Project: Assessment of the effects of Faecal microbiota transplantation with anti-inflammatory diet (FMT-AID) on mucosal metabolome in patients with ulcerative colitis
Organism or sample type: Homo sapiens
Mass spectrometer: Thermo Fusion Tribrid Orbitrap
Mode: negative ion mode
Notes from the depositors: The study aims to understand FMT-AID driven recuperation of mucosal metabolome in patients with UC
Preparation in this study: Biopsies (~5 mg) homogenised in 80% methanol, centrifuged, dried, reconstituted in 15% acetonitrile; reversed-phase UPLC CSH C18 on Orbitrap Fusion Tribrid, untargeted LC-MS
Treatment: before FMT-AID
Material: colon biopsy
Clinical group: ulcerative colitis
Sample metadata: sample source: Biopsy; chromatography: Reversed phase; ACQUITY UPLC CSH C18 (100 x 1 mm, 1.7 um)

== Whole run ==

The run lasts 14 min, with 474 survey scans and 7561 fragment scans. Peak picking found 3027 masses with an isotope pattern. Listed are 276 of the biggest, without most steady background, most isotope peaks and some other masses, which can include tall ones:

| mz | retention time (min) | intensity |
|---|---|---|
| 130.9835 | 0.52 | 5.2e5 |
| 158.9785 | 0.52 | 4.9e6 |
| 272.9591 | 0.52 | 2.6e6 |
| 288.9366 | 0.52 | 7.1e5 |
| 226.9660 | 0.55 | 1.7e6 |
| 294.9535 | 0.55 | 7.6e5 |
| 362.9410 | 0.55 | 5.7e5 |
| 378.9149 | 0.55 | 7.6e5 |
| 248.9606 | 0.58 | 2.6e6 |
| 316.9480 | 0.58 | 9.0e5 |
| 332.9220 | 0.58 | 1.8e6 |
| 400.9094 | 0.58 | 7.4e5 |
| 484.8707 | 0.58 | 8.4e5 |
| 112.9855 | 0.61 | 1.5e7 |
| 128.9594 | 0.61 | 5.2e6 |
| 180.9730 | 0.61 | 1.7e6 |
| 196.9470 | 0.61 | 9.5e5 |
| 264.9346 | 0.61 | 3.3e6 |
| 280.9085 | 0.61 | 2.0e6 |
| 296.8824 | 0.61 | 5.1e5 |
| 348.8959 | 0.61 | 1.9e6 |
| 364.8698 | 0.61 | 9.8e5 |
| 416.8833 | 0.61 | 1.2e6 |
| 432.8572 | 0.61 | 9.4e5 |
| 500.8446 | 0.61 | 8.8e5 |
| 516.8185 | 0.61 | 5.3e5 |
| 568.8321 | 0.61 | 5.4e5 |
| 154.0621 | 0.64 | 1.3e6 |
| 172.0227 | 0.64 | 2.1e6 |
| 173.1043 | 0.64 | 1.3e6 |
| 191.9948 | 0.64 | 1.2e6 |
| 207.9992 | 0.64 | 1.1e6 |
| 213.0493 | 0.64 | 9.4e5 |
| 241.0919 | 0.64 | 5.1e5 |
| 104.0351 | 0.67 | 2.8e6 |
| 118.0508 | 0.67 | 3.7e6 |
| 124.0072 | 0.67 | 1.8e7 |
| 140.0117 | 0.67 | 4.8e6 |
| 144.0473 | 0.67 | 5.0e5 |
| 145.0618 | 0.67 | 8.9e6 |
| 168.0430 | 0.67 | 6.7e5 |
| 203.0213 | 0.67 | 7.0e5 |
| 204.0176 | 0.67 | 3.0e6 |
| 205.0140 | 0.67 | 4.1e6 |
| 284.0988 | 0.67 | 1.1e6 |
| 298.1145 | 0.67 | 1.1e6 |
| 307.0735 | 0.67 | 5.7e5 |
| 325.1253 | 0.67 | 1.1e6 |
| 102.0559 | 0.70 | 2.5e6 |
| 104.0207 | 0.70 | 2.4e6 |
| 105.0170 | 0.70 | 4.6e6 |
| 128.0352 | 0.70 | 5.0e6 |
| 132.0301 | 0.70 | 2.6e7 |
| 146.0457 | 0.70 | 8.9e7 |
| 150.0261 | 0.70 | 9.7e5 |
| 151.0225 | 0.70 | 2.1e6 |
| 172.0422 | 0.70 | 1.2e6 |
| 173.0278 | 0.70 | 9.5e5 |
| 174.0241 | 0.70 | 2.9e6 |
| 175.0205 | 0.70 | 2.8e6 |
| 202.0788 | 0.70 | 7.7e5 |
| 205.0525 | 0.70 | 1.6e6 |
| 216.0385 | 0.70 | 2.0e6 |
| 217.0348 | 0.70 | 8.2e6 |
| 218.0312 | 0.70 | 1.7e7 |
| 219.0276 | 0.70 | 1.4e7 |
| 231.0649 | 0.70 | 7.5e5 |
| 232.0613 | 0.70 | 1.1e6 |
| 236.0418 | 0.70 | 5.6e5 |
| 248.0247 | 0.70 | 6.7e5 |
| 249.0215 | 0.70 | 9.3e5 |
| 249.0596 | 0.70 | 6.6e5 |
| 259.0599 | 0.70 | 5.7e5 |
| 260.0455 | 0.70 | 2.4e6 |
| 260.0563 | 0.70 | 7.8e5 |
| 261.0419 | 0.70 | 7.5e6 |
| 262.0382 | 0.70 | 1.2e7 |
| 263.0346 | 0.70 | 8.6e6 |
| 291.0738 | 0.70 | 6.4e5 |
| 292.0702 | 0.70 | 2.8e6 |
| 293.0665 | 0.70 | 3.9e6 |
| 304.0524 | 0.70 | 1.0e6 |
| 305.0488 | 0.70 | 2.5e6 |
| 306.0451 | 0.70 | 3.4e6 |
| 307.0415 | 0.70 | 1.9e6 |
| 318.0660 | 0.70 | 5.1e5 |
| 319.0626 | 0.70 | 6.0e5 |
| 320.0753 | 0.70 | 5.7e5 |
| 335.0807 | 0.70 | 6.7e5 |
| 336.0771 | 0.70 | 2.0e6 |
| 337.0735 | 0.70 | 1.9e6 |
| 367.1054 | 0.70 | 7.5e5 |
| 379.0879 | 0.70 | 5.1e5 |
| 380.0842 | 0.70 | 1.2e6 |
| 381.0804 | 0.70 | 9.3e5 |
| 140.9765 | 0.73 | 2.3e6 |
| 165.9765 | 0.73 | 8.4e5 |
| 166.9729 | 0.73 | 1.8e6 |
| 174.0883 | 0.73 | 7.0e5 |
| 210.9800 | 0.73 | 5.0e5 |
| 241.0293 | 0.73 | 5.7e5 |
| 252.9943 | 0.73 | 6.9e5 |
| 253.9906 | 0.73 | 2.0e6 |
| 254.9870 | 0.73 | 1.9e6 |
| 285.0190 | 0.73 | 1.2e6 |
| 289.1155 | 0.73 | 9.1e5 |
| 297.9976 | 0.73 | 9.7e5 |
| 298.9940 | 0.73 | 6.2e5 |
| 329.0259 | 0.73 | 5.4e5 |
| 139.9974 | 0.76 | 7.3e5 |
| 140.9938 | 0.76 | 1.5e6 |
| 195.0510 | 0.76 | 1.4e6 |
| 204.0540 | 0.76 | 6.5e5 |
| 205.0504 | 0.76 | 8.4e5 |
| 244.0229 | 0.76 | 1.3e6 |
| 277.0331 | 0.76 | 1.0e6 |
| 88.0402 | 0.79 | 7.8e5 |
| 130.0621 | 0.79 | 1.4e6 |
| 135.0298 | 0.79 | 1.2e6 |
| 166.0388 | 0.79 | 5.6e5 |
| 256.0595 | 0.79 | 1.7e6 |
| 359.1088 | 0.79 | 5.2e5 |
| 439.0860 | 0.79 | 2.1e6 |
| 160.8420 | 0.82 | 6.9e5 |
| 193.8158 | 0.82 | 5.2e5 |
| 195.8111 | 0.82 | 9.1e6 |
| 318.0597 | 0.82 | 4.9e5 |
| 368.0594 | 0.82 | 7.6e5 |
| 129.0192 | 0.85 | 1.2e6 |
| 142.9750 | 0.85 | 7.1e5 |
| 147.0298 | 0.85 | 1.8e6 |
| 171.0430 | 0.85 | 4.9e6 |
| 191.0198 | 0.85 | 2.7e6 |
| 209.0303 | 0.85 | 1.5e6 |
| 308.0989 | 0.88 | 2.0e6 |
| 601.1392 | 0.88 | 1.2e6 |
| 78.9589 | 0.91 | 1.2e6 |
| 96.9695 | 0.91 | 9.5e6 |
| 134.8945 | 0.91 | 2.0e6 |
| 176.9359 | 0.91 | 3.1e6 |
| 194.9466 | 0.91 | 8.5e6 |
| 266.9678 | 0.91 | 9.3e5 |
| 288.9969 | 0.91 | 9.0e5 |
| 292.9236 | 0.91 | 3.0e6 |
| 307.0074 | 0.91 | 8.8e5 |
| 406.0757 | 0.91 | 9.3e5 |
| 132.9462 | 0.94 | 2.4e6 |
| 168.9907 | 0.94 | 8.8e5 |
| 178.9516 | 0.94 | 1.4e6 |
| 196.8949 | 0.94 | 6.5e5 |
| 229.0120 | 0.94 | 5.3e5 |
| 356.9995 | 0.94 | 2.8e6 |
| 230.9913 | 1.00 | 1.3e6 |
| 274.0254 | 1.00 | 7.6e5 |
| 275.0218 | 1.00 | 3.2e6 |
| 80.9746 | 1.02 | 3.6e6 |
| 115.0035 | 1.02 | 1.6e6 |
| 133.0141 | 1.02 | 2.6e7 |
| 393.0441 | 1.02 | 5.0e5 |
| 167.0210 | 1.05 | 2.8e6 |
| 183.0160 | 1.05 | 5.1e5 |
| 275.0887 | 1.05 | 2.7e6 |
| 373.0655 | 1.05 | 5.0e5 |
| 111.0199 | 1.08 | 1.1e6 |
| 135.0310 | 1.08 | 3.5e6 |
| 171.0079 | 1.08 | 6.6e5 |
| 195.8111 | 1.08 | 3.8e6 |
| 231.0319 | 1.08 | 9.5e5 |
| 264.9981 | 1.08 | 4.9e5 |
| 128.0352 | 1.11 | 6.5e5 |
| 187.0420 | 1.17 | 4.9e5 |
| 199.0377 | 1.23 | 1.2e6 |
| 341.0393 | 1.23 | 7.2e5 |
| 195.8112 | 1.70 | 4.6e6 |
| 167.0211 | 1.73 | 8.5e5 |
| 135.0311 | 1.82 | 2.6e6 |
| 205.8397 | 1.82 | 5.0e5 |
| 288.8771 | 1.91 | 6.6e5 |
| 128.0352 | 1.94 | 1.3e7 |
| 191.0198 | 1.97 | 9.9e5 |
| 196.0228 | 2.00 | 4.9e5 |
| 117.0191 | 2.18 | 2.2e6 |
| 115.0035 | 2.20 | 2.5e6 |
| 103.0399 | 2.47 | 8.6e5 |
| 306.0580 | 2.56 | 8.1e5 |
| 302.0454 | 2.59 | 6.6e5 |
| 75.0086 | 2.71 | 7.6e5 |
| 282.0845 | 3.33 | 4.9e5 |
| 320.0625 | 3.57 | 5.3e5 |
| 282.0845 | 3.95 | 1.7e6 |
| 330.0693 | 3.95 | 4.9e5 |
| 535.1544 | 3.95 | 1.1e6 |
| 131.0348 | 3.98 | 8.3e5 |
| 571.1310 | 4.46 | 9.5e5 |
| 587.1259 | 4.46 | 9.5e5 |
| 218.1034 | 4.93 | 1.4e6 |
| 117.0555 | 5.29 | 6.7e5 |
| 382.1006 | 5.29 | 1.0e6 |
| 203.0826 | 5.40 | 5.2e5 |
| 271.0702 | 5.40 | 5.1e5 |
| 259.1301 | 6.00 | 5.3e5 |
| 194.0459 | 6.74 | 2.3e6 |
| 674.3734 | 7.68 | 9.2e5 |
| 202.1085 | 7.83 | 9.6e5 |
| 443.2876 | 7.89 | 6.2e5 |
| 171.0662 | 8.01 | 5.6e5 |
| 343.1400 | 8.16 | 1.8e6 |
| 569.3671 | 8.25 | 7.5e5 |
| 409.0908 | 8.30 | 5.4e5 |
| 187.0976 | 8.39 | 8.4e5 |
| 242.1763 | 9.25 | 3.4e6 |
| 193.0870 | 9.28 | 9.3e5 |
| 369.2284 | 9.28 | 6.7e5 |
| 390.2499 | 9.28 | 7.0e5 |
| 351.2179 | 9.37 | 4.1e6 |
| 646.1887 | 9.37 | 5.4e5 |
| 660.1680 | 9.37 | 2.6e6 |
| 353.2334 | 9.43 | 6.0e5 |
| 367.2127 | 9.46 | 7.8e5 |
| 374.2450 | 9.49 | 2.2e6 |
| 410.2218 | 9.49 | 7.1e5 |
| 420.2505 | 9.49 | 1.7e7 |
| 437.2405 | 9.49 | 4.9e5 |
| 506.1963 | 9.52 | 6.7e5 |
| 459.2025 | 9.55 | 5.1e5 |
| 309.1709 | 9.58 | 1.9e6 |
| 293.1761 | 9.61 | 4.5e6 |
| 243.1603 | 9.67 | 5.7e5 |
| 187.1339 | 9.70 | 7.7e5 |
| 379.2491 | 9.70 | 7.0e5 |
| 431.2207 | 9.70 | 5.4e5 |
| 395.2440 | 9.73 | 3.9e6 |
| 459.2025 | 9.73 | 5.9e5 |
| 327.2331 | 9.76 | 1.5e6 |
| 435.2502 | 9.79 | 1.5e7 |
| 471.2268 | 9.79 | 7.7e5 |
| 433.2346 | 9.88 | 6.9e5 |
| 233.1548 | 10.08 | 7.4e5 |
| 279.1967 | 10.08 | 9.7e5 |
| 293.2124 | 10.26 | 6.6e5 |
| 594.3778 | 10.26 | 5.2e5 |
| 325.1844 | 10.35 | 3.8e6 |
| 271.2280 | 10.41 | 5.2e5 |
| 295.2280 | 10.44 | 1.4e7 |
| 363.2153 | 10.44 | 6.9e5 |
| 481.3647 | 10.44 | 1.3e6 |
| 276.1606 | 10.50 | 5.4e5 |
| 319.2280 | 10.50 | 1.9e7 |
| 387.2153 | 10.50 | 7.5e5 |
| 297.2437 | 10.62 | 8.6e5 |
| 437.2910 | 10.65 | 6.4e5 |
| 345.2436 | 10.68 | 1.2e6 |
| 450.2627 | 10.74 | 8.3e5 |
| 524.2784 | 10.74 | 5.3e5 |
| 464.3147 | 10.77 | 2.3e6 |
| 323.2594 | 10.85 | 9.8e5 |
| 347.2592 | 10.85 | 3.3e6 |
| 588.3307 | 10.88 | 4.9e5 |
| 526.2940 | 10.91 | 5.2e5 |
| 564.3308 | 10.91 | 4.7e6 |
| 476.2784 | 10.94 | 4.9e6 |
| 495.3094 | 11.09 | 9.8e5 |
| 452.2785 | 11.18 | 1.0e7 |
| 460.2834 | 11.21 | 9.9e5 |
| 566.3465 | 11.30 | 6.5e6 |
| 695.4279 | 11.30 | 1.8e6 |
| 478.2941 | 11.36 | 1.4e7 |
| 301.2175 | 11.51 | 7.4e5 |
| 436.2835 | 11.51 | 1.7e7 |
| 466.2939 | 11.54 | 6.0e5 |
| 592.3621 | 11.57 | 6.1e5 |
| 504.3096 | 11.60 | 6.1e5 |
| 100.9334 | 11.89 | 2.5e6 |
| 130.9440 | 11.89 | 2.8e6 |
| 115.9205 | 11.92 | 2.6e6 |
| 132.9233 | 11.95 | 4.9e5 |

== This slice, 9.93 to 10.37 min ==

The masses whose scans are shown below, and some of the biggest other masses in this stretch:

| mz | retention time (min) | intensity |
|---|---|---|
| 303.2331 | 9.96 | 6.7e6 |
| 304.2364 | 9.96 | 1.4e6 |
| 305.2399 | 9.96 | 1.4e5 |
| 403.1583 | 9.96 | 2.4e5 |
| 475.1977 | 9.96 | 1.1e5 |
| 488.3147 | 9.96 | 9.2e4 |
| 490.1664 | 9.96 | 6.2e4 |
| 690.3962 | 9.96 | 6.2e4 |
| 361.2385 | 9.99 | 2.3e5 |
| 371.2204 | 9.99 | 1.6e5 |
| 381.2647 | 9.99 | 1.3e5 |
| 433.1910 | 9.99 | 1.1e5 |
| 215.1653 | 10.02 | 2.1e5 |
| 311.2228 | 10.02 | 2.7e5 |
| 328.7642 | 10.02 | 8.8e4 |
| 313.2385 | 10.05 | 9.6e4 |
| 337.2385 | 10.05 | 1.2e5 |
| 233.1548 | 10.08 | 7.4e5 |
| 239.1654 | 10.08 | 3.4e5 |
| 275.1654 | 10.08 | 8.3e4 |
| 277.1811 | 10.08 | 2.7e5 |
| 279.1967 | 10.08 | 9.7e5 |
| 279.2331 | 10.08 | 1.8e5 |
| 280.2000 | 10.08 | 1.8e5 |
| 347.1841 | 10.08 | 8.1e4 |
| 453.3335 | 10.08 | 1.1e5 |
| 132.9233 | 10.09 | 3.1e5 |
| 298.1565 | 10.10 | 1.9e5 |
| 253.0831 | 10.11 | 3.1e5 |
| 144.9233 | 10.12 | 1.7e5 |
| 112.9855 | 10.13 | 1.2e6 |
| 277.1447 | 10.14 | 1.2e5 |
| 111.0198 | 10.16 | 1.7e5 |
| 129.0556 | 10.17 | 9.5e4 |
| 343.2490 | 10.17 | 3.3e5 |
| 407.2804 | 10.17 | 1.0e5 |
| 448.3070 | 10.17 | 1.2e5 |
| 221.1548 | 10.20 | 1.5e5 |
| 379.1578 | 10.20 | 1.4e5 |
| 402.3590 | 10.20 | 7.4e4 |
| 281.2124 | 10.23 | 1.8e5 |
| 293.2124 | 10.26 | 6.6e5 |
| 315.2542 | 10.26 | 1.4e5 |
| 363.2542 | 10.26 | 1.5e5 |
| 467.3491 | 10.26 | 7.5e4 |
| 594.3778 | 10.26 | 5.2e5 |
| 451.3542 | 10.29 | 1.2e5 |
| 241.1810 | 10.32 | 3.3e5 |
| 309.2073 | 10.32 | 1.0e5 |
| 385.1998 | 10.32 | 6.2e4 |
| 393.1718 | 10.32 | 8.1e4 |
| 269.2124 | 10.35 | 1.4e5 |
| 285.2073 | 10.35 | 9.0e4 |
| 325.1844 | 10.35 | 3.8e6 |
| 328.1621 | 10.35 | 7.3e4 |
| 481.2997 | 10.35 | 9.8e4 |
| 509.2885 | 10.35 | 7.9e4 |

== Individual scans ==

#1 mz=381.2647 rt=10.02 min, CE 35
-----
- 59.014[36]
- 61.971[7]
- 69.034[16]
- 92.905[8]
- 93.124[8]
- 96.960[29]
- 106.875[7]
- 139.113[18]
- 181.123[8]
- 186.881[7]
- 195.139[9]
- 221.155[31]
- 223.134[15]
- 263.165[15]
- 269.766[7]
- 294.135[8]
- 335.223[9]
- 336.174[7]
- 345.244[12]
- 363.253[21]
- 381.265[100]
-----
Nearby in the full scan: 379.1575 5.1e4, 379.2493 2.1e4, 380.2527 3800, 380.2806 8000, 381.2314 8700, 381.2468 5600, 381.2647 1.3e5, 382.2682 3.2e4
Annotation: Ion formula C22H37O5-; adduct and structure open.
Assigned peaks:
- 59.014: C2H3O2-
- 69.034: C4H5O-
- 139.113: C9H15O-
- 181.123: C11H17O2-
- 195.139: C12H19O2-
- 221.155: C14H21O2-
- 223.134: C13H19O3-
- 263.165: C16H23O3-
- 335.223: C20H31O4-
- 345.244: C22H33O3-
- 363.253: C22H35O4-
- 381.265: C22H37O5- (precursor)
Possible structures for C22H38O5 [M-H]- (probability):
- 6-O-Acetyl hygrophorone B14, CCCCCCCCCCCCCCC(OC(C)=O)C1(O)C(=O)C=CC1O 0.11
- other 0.89

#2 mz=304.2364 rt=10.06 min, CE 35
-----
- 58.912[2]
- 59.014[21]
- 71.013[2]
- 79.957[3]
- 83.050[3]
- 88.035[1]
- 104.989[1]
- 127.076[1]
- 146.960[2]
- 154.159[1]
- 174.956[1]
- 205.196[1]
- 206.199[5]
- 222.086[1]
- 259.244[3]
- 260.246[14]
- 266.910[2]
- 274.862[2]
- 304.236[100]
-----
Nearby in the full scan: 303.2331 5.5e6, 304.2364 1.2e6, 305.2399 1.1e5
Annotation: Ion formula C20H31O2-; adduct and structure open. The selected precursor is its M+1 isotope peak.

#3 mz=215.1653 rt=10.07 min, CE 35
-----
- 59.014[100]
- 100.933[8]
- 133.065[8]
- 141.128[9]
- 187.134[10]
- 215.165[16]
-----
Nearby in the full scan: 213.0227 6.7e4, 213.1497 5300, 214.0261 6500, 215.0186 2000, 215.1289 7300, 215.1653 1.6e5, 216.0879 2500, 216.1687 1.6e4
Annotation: Likely 3-hydroxylauric acid, CCCCCCCCCC(O)CC(=O)O or a close isomer (C12H24O3, [M-H]-).
Assigned peaks:
- 59.014: C2H3O2-
- 141.128: C9H17O-
- 187.134: C10H19O3-
- 215.165: C12H23O3- (precursor)

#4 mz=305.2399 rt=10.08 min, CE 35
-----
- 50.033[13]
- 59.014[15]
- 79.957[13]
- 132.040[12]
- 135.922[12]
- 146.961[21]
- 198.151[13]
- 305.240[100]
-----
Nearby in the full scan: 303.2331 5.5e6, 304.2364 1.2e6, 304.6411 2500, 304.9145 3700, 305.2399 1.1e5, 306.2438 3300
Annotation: Tentative composition C20H31O2-. The selected precursor is its M+2 isotope peak.

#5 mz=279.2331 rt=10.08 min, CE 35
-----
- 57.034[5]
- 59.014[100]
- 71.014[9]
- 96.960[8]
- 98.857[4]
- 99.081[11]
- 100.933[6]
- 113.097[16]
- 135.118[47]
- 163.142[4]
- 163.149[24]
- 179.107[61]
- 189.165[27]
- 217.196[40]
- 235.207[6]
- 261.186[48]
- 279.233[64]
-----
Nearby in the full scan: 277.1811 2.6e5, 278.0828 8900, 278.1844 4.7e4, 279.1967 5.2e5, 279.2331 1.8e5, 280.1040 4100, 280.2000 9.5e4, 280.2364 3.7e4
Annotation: A weak lead: FA 18:2, C18H32O2, [M-H]-. The spectrum may be mixed.
Assigned peaks:
- 57.034: C3H5O-
- 59.014: C2H3O2-
- 71.014: C3H3O2-
- 99.081: C6H11O-
- 113.097: C7H13O-
- 135.118: C10H15-
- 163.149: C12H19-
- 179.107: C11H15O2-
- 189.165: C14H21-
- 217.196: C16H25-
- 235.207: C16H27O-
- 279.233: C18H31O2- (precursor)

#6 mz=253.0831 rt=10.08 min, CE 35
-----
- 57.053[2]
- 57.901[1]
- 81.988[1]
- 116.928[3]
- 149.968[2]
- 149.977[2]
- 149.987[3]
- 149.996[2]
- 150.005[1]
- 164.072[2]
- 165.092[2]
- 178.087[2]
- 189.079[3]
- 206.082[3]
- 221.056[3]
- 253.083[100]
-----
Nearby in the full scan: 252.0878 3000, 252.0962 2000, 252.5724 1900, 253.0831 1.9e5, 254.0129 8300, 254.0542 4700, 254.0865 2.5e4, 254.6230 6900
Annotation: Ion formula C11H13N2O5-; adduct and structure open. This scan alone may not settle the call.

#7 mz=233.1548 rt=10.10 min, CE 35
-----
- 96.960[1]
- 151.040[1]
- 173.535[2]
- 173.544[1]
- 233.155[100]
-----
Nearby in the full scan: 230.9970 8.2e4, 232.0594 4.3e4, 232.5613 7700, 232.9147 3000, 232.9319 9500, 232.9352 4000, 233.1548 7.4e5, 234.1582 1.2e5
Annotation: Tentative composition C15H21O2-.

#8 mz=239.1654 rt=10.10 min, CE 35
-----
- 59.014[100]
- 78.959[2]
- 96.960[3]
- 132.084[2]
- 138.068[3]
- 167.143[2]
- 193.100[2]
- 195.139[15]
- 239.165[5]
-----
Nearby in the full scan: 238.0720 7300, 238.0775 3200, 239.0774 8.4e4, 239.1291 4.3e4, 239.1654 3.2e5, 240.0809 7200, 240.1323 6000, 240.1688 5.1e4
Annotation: Ion C14H23O3-, likely [M-H]- of C14H24O3; structure open.
Assigned peaks:
- 59.014: C2H3O2-
- 195.139: C12H19O2-
- 239.165: C14H23O3- (precursor)

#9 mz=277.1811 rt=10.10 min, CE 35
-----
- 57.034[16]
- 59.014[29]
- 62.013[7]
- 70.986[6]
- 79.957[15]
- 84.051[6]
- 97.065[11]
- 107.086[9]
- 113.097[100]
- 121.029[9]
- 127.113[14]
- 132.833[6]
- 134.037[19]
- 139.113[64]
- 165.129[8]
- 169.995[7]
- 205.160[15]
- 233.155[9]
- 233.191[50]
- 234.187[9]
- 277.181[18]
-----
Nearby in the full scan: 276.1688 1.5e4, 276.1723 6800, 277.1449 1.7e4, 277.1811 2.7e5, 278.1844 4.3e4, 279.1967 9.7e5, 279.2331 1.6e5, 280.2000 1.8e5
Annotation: A weak lead: FA 17:4;O, C17H26O3, [M-H]-.
Assigned peaks:
- 57.034: C3H5O-
- 59.014: C2H3O2-
- 97.065: C6H9O-
- 107.086: C8H11-
- 113.097: C7H13O-
- 121.029: C7H5O2-
- 127.113: C8H15O-
- 134.037: C8H6O2-•
- 139.113: C9H15O-
- 165.129: C11H17O-
- 205.160: C14H21O-
- 233.155: C15H21O2-
- 233.191: C16H25O-
- 277.181: C17H25O3- (precursor)

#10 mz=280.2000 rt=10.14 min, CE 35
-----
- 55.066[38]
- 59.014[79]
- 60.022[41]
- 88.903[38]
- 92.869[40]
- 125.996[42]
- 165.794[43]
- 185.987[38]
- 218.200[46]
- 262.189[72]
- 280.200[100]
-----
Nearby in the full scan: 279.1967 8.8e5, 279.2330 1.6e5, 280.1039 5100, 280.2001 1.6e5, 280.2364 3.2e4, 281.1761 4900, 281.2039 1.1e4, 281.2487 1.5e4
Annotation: Ion formula C17H27O3-; adduct and structure open. The selected precursor is its M+1 isotope peak.

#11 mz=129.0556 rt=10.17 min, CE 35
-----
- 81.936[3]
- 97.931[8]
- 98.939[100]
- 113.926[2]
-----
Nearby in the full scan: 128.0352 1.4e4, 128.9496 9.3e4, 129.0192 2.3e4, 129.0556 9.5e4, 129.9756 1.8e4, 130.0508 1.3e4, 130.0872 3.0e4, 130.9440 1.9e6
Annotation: Tentative composition C6H9O3-. The call may need more than this one scan. Some main peaks are unassigned, so the spectrum may be mixed. The spectrum may be mixed.

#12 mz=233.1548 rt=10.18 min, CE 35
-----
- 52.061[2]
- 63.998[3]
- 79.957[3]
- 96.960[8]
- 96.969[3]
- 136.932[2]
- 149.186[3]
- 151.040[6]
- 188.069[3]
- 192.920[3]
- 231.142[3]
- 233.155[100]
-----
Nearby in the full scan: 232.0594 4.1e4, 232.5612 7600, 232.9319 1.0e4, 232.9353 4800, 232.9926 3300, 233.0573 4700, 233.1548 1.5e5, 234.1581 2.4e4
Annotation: Tentative composition C15H21O2-. This scan alone may not settle the call.

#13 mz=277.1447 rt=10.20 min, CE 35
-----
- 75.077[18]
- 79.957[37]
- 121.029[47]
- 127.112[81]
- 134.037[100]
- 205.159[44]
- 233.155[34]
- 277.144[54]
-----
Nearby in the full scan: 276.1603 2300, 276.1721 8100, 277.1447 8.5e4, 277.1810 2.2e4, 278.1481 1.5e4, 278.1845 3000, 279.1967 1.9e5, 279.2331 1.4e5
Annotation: Ion C16H21O4-, likely [M-H]- of C16H22O4; structure open. Likely class: Benzene and substituted derivatives.
Assigned peaks:
- 121.029: C7H5O2-
- 127.112: C8H15O-
- 134.037: C8H6O2-•
- 205.159: C14H21O-
- 233.155: C15H21O2-
- 277.144: C16H21O4- (precursor)

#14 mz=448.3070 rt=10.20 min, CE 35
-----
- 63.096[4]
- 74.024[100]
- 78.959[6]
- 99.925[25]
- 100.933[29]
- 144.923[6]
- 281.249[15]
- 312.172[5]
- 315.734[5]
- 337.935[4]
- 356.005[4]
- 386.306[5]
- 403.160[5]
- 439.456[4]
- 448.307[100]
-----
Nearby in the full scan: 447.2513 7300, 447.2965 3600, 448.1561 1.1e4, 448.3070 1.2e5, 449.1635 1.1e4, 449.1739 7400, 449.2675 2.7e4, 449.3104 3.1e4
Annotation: [M-H]- of C26H43NO5; a weak lead is Glycoursodeoxycholic acid, CC(CCC(=O)NCC(=O)O)C1CCC2C3C(O)CC4CC(O)CCC4(C)C3CCC12C or something close to it. Likely class: Steroids and steroid derivatives.
Assigned peaks:
- 74.024: C2H4NO2-
- 281.249: C18H33O2-
- 386.306: C25H40NO2-
- 448.307: C26H42NO5- (precursor)

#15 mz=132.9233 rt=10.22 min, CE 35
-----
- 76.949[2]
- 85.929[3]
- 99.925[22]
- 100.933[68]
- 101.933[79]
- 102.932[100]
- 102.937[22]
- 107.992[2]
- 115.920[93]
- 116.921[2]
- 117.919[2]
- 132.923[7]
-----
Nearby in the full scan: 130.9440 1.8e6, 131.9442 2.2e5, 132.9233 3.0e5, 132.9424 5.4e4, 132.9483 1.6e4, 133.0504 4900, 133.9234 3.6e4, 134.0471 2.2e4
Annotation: Reads as inorganic or metal-containing ion.

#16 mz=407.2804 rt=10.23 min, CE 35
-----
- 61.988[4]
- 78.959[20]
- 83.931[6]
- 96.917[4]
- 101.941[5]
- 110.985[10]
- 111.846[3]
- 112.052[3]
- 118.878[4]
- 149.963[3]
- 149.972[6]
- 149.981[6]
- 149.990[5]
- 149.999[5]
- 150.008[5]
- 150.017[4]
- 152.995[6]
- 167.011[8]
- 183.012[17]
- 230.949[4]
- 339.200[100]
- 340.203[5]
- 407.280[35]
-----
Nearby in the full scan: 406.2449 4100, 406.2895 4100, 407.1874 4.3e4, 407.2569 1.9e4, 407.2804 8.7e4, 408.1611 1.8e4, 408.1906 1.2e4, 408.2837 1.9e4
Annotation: Tentative composition C24H39O5-. Some main peaks are unassigned, so the spectrum may be mixed.

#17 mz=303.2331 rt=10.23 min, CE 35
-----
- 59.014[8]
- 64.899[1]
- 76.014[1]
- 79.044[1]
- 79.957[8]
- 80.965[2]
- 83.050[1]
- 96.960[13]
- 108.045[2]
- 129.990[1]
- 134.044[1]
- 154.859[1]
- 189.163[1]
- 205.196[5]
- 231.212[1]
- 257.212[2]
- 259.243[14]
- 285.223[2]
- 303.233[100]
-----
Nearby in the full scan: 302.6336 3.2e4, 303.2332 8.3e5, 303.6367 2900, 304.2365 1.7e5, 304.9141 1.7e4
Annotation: Ion C20H31O2-, likely [M-H]- of C20H32O2; structure open. This scan alone may not settle the call.
Assigned peaks:
- 59.014: C2H3O2-
- 83.050: C5H7O-
- 205.196: C15H25-
- 231.212: C17H27-
- 259.243: C19H31-
- 285.223: C20H29O-
- 303.233: C20H31O2- (precursor)

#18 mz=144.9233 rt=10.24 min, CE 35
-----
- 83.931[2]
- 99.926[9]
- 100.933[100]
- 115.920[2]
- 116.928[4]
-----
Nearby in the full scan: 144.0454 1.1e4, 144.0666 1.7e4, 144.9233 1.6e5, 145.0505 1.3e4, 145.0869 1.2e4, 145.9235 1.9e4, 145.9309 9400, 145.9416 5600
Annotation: Reads as inorganic or metal-containing ion.

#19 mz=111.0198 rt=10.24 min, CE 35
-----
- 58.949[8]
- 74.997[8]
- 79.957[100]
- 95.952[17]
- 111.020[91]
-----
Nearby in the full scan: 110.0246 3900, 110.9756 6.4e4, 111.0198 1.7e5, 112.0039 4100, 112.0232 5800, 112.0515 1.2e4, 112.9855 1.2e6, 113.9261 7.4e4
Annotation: Reads as inorganic or metal-containing ion.

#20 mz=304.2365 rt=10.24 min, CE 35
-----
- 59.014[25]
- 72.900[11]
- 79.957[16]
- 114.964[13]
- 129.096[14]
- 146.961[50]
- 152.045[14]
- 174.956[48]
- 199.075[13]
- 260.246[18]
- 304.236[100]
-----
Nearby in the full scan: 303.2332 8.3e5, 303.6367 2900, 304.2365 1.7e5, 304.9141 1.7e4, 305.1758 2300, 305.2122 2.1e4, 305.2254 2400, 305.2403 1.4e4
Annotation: Ion formula C20H31O2-; adduct and structure open. The selected precursor is its M+1 isotope peak.

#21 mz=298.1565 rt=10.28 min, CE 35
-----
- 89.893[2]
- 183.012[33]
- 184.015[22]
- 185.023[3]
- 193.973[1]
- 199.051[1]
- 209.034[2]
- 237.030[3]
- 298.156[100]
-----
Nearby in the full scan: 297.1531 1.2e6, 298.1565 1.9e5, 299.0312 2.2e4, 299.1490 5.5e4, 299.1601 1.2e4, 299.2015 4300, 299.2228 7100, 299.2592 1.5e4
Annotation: Ion C16H25O3S-, likely [M-H]- of C16H26O3S; structure open. Likely class: Benzene and substituted derivatives. The selected precursor is its M+1 isotope peak.

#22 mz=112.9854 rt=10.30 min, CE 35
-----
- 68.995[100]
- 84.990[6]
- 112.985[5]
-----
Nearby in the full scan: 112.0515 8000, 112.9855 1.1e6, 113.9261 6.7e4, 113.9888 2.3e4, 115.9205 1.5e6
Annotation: Likely Trifluoroacetic acid, O=C(O)C(F)(F)F (C2HF3O2, [M-H]-).
Assigned peaks:
- 68.995: CF3-
- 84.990: CF3O-
- 112.985: C2F3O2- (precursor)
Possible structures for C2HF3O2 [M-H]- (probability):
- Trifluoroacetic acid, O=C(O)C(F)(F)F 0.81
- other 0.19

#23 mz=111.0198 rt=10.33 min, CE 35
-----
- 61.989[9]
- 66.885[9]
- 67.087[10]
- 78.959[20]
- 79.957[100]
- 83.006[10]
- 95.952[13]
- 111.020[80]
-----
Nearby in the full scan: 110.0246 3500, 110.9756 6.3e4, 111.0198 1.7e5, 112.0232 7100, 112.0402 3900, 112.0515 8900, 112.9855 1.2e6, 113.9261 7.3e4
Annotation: Reads as inorganic or metal-containing ion.

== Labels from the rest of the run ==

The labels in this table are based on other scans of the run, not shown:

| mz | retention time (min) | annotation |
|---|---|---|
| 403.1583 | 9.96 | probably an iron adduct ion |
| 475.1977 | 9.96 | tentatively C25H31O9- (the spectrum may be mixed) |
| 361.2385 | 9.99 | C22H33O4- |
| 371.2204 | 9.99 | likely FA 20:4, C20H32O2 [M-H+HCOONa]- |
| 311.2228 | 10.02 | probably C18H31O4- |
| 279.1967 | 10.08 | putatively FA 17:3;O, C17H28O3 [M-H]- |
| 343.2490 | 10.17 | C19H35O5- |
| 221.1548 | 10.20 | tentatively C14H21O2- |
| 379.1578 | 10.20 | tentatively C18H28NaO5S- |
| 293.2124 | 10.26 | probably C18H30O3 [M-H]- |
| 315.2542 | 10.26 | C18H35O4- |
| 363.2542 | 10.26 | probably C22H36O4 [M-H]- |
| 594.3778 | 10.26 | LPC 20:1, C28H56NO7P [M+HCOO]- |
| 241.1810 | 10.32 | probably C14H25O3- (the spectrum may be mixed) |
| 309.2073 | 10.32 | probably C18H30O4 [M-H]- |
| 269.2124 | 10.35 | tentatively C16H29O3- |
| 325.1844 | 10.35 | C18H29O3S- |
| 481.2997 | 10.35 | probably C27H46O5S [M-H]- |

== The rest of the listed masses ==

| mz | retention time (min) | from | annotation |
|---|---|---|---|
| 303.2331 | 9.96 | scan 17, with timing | probably [M-H]- of the molecule that gives 371.2204 (likely FA 20:4) |
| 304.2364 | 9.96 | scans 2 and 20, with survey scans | probably an isotope peak of 303.2331 |
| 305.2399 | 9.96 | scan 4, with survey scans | probably an isotope peak of 303.2331 |
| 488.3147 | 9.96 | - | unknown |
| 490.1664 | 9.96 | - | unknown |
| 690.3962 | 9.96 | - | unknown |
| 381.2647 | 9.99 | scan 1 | C22H37O5- |
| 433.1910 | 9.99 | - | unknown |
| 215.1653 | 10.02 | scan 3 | likely 3-hydroxylauric acid or an isomer, C12H24O3 [M-H]- |
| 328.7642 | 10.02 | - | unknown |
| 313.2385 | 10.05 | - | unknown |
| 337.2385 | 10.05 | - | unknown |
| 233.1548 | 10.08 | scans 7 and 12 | tentatively C15H21O2- |
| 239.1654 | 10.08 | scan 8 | probably C14H24O3 [M-H]- |
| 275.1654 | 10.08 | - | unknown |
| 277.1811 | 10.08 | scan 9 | tentatively FA 17:4;O, C17H26O3 [M-H]- |
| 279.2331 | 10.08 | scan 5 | tentatively FA 18:2, C18H32O2 [M-H]- (the spectrum may be mixed) |
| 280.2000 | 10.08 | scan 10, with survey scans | probably an isotope peak of 279.1967 |
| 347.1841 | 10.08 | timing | probably [M-H+HCOONa]- of the molecule that gives 279.1967 (putatively FA 17:3;O) |
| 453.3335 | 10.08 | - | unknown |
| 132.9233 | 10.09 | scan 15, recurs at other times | probably an inorganic or metal-containing ion (perhaps background, or a peak's tail) |
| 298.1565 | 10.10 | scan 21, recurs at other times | perhaps an isotope peak of C16H25O3S- (perhaps background, or a peak's tail) |
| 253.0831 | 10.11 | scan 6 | probably C11H13N2O5- |
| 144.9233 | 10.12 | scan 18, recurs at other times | probably an inorganic or metal-containing ion (perhaps background, or a peak's tail) |
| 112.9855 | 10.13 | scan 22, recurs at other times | likely Trifluoroacetic acid, C2HF3O2 [M-H]-, usually a lab contaminant (perhaps background, or a peak's tail) |
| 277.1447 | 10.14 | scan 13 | probably C16H22O4 [M-H]- |
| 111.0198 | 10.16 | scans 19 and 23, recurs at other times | probably an inorganic or metal-containing ion (perhaps background, or a peak's tail) |
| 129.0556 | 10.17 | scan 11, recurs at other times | tentatively C6H9O3- (the spectrum may be mixed) (perhaps background, or a peak's tail) |
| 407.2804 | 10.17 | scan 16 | tentatively C24H39O5- (the spectrum may be mixed) |
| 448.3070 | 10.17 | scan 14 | tentatively Glycoursodeoxycholic acid or an isomer, C26H43NO5 [M-H]- |
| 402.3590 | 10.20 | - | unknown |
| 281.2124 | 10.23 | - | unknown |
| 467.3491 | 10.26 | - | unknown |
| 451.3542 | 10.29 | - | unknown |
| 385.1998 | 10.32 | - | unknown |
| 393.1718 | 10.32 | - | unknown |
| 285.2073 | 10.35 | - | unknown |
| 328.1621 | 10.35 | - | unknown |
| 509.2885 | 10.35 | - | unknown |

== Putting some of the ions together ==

- At 9.99 min, 2 masses probably come from one molecule, likely FA 20:4 (C20H32O2): 371.2204 [M-H+HCOONa]- and 303.2331 [M-H]-.
- At 10.08 min, 2 masses probably come from one molecule, putatively FA 17:3;O (C17H28O3): 279.1967 [M-H]- and 347.1841 [M-H+HCOONa]-.